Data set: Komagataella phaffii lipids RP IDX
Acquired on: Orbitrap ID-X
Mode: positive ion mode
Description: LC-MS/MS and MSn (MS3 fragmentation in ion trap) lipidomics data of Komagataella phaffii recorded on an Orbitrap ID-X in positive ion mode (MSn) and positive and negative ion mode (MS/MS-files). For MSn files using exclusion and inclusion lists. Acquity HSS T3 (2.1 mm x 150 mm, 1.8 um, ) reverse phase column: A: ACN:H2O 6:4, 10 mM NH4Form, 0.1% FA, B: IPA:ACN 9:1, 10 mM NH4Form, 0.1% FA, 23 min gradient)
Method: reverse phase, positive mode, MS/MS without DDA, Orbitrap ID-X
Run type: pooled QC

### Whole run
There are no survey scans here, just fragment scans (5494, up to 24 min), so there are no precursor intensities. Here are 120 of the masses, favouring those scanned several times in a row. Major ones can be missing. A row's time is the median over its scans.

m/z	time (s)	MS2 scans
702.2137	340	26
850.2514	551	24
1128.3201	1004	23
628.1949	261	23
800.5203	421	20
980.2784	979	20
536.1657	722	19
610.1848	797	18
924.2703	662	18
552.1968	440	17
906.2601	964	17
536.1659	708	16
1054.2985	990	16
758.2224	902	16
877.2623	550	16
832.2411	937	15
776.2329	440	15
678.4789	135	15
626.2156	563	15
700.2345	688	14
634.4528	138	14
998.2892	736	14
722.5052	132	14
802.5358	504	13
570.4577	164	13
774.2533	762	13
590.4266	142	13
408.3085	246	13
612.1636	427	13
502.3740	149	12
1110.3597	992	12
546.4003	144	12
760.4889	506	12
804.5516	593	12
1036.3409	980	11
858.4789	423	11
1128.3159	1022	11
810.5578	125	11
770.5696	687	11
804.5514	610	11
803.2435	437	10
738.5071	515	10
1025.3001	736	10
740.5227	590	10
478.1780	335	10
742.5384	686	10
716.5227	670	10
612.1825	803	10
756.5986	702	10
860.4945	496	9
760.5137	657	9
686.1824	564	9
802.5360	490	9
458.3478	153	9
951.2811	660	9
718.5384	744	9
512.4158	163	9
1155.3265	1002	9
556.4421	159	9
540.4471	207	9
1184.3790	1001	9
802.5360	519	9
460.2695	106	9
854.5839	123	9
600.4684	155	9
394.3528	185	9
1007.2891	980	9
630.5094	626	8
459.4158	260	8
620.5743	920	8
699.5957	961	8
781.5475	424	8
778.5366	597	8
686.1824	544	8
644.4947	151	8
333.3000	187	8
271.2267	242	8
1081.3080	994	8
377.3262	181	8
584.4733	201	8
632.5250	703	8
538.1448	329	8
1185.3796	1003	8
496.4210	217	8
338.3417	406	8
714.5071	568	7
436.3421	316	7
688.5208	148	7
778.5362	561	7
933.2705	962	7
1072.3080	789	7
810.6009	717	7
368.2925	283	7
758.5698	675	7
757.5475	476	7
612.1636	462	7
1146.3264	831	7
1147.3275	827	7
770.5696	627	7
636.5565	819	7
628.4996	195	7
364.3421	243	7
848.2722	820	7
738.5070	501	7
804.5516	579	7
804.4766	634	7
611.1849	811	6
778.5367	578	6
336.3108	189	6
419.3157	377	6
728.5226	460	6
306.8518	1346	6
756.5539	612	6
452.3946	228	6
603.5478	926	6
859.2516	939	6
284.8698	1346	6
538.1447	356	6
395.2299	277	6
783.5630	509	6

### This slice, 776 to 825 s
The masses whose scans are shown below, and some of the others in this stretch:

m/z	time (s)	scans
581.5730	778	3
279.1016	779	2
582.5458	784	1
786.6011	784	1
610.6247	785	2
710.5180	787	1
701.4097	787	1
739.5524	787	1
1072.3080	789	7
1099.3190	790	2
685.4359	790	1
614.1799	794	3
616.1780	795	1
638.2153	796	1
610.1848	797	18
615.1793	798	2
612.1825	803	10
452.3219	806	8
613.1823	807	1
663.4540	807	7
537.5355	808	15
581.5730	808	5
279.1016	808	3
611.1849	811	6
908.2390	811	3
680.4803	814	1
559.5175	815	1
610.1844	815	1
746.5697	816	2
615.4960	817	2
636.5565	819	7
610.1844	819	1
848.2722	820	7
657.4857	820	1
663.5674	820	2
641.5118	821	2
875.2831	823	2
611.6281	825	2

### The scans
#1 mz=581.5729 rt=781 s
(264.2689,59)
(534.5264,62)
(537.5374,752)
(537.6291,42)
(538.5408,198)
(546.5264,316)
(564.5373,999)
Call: Reads as inorganic or metal-containing ion.

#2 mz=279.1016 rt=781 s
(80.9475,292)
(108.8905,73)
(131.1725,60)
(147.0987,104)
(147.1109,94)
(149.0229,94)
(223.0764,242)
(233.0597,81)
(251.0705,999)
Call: Ion formula probably C18H15O3+.
Fragment ions: 149.0229 = C8H5O3+ | 233.0597 = C16H9O2+ (C2H6O lost) | 251.0705 = C16H11O3+ (C2H4 lost)

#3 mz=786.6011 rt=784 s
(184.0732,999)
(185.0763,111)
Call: Fragments are those of a phosphatidylcholine. Mass fits PC 36:2, C44H84NO8P, as [M+H]+.
Fragment ions: 184.0732 = C5H15NO4P+

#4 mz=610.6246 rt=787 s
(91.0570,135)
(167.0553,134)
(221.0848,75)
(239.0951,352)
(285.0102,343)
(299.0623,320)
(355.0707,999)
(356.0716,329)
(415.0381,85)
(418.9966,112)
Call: Reads as siloxane background ion.

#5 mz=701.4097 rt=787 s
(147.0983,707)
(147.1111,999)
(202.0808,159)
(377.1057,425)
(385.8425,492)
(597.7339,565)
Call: Ion formula C42H63KO4P+; adduct and structure open. This ion alone may not settle the call. Some main peaks are unassigned, so the spectrum may be mixed.

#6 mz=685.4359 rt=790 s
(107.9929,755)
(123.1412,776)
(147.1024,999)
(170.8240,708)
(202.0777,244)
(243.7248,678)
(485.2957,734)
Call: Ion formula C42H63NaO4P+; adduct and structure open. This ion alone may not settle the call. Some main peaks are unassigned, so the spectrum may be mixed.

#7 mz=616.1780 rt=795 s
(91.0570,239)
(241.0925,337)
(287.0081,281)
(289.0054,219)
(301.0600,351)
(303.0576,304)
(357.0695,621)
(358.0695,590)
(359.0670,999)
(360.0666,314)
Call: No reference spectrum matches. No formula scored well.

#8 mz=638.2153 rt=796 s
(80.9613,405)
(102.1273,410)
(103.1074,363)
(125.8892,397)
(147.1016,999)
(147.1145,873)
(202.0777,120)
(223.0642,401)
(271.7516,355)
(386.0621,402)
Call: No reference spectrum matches. No formula scored well. Fragments with one fitting formula: 147.1016 C7H15O3+, 102.1273 C6H16N+.

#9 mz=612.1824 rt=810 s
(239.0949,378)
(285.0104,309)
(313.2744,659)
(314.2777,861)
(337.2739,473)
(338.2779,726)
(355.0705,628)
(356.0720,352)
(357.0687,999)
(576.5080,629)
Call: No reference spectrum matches. No formula scored well.

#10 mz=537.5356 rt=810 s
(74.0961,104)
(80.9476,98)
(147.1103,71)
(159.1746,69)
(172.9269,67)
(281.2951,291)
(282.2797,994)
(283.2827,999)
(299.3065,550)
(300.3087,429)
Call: Ion formula C34H69N2O2+; adduct and structure open.

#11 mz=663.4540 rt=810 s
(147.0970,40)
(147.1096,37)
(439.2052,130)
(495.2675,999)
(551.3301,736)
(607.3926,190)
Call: Ion formula C42H64O4P+; adduct and structure open. A better scan would help confirm this.

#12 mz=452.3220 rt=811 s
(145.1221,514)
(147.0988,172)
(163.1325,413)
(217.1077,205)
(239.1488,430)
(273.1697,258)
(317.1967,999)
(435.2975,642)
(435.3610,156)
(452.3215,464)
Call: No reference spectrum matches. No formula scored well. Fragments with one fitting formula: 163.1325 C8H19O3+, 145.1221 C8H17O2+.

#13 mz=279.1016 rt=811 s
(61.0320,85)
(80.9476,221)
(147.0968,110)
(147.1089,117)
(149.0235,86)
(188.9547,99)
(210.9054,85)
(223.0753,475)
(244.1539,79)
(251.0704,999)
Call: Ion formula probably C18H15O3+.
Fragment ions: 149.0235 = C8H5O3+ | 223.0753 = C15H11O2+ (C3H4O lost) | 251.0704 = C16H11O3+ (C2H4 lost)

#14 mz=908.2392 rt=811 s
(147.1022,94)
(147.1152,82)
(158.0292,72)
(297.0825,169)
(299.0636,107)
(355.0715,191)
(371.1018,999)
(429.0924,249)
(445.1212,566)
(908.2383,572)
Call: Reads as siloxane background ion.

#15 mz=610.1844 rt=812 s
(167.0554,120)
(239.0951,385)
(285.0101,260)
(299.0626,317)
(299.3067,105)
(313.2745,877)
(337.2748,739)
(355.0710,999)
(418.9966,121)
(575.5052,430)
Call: Reads as siloxane background ion. A better scan would help confirm this.

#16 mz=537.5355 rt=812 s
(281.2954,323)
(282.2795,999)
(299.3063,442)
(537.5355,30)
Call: Likely N-[2-(hexadecanoylamino)ethyl]hexadecanamide, CCCCCCCCCCCCCCCC(=O)NCCNC(=O)CCCCCCCCCCCCCCC or a close isomer (C34H68N2O2, [M+H]+). Likely class: Fatty Acyls.
Fragment ions: 281.2954 = C18H37N2+ | 282.2795 = C18H36NO+ | 537.5355 = C34H69N2O2+ (precursor)

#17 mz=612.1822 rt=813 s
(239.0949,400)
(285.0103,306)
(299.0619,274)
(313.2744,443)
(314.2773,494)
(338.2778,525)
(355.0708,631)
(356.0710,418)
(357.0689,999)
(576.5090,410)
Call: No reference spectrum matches. No formula scored well.

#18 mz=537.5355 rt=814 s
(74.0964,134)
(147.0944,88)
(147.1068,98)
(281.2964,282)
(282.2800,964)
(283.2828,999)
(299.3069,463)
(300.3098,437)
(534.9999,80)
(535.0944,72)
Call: Ion formula C34H69N2O2+; adduct and structure open. A better scan would help confirm this.

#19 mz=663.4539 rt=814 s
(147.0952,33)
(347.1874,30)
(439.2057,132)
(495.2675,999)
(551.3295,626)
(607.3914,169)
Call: Ion formula C42H64O4P+; adduct and structure open. A better scan would help confirm this.

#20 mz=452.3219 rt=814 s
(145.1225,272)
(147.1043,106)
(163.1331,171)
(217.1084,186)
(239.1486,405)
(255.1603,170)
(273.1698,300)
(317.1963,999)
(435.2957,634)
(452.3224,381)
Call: Ion formula probably C22H46NO8+.
Fragment ions: 145.1225 = C8H17O2+ | 163.1331 = C8H19O3+ | 217.1084 = C13H15NO2+• | 239.1486 = C10H23O6+ | 435.2957 = C22H43O8+ (NH3 lost) | 452.3224 = C22H46NO8+ (precursor)

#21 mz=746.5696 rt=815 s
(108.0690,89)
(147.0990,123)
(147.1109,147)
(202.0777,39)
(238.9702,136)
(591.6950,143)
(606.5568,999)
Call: C41H81NO8P+; most likely C41H80NO8P as [M+H]+. No structure assigned.
Fragment ions: 606.5568 = C35H77NO4P+

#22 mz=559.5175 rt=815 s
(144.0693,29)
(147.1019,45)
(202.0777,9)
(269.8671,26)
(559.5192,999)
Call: Ion formula C34H68N2NaO2+; adduct and structure open. This ion alone may not settle the call.

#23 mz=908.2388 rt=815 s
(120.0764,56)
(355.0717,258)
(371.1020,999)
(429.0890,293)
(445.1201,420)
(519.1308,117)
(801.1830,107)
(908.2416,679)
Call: Reads as siloxane background ion.

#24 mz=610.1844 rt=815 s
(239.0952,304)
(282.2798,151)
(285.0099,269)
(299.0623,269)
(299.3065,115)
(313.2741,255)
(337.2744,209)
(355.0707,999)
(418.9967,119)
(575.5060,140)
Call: Reads as siloxane background ion.

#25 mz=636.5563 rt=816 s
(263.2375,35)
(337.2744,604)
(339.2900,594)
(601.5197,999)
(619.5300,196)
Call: The fragments point to diacylglycerol: DG 18:1_18:2, C39H70O5, [M+NH4]+.
Fragment ions: 619.5300 = C39H71O5+ (NH3 lost)

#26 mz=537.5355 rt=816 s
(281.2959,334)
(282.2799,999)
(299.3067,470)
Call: Ion formula C34H69N2O2+; adduct and structure open.

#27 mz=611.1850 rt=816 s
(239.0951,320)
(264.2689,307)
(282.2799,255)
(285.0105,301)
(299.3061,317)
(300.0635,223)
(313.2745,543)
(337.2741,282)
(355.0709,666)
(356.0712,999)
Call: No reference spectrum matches. No formula scored well.

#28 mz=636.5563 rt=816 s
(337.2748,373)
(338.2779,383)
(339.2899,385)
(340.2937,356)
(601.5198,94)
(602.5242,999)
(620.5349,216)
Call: Ion formula C39H74NO5+; adduct and structure open.
Fragment ions: 337.2748 = C24H35N+• | 602.5242 = C39H70O4+• | 620.5349 = C39H72O5+•

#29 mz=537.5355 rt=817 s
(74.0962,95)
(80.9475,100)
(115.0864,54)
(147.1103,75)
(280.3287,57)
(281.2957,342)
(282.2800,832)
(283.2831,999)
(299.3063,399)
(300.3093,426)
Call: Ion formula C34H69N2O2+; adduct and structure open.

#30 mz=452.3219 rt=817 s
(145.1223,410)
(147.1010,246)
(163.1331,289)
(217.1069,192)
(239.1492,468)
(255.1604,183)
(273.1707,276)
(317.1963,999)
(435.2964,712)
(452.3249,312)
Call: Ion formula probably C22H46NO8+.

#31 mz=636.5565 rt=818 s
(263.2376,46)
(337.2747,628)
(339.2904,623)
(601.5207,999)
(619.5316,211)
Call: The fragments point to diacylglycerol: DG 18:1_18:2, C39H70O5, [M+NH4]+. Double-bond positions are not determined.

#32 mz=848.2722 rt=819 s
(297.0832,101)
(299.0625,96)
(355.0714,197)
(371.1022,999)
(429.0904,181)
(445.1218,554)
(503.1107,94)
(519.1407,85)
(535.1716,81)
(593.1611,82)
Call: Reads as siloxane background ion. A better scan would help confirm this.

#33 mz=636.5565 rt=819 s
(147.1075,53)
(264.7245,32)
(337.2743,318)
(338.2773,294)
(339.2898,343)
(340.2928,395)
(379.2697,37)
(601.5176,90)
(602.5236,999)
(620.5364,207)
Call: Level 3: DG 18:1_18:2 | C39H70O5 | [M+NH4]+.
Fragment ions: 601.5176 = C39H69O4+ (H2O + NH3 lost) | 620.5364 = C39H72O5+•

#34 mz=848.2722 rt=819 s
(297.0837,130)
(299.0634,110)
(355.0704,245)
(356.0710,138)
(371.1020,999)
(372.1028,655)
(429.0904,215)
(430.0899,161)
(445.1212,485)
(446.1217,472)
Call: Reads as siloxane background ion. A better scan would help confirm this.

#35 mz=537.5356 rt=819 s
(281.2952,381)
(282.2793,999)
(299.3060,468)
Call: Likely N-[2-(hexadecanoylamino)ethyl]hexadecanamide, CCCCCCCCCCCCCCCC(=O)NCCNC(=O)CCCCCCCCCCCCCCC or a close isomer (C34H68N2O2, [M+H]+).
Fragment ions: 281.2952 = C18H37N2+ | 282.2793 = C18H36NO+ | 299.3060 = C18H39N2O+

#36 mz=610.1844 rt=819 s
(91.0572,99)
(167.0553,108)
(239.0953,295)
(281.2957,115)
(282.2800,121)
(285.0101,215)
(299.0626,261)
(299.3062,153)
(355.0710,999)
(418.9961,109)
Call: Reads as siloxane background ion.

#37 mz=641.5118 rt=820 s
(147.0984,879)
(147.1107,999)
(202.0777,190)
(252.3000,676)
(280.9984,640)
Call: Appears at about the same time as scan 25, and the two masses fit one molecule, C39H70O5, as [M+NH4]+ there and [M+Na]+ here. So this ion is probably C39H70NaO5+.

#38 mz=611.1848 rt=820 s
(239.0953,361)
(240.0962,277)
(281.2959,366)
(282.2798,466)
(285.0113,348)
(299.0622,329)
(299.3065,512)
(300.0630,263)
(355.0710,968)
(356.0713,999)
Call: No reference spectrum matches. No formula scored well.

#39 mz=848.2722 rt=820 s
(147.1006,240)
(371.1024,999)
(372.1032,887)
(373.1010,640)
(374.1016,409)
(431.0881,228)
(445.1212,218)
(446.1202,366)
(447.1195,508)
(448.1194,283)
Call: Reads as siloxane background ion. A better scan would help confirm this.

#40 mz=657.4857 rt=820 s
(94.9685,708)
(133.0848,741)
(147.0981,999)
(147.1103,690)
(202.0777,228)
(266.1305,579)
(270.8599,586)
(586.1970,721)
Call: Comes out with scan 25, and together they fit one molecule, C39H70O5, as [M+NH4]+ there and [M+K]+ here. The ion is then C39H70KO5+.

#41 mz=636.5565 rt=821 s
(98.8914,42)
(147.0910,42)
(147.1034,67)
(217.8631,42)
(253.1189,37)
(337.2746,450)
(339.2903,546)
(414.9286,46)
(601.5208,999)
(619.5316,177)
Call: [M+NH4]+ of DG 18:1_18:2, C39H70O5 (rule-based lipid annotation). Double-bond positions are not determined.

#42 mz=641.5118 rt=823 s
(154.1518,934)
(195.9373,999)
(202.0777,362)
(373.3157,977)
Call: Appears at about the same time as scan 25, and the two masses fit one molecule, C39H70O5, as [M+NH4]+ there and [M+Na]+ here. The ion is then C39H70NaO5+.

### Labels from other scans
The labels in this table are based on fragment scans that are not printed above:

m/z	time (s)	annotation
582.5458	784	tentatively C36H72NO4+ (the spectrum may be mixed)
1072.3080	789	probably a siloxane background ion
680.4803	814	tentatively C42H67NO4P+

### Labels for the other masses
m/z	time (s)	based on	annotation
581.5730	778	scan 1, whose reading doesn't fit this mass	unknown
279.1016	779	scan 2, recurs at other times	tentatively C18H15O3+ (perhaps background, or a peak's tail)
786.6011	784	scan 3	PC 36:2, C44H84NO8P [M+H]+
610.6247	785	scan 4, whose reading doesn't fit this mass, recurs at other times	unknown (perhaps background, or a peak's tail)
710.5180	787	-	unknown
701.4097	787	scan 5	probably C42H63KO4P+ (the spectrum may be mixed)
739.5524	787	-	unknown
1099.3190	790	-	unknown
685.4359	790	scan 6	probably C42H63NaO4P+ (the spectrum may be mixed)
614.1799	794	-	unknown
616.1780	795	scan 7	unknown
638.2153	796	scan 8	unknown
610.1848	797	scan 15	probably a siloxane background ion
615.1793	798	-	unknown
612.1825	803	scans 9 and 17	unknown
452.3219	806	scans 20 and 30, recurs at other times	tentatively C22H46NO8+ (perhaps background, or a peak's tail)
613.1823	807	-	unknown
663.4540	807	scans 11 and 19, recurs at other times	probably C42H64O4P+ (perhaps background, or a peak's tail)
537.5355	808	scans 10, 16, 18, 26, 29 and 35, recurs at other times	likely N-[2-(hexadecanoylamino)ethyl]hexadecanamide or an isomer, C34H68N2O2 [M+H]+, usually a lab contaminant (perhaps background, or a peak's tail)
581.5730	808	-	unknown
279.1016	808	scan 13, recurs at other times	tentatively C18H15O3+ (perhaps background, or a peak's tail)
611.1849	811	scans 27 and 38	unknown
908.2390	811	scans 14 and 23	probably a siloxane background ion
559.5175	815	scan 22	probably C34H68N2NaO2+
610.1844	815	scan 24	probably a siloxane background ion
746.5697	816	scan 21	probably C41H80NO8P [M+H]+
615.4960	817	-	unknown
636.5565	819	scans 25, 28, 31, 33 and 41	DG 18:1_18:2, C39H70O5 [M+NH4]+
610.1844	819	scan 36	probably a siloxane background ion
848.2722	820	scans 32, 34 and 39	probably a siloxane background ion
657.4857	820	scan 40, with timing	probably [M+K]+ of the molecule that gives 636.5565 (DG 18:1_18:2)
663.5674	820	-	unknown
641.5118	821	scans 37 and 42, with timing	probably [M+Na]+ of the molecule that gives 636.5565 (DG 18:1_18:2)
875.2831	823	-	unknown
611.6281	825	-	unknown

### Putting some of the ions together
- At 819 s, 3 masses probably come from one molecule, DG 18:1_18:2 (C39H70O5): 636.5565 [M+NH4]+, 641.5118 [M+Na]+ and 657.4857 [M+K]+.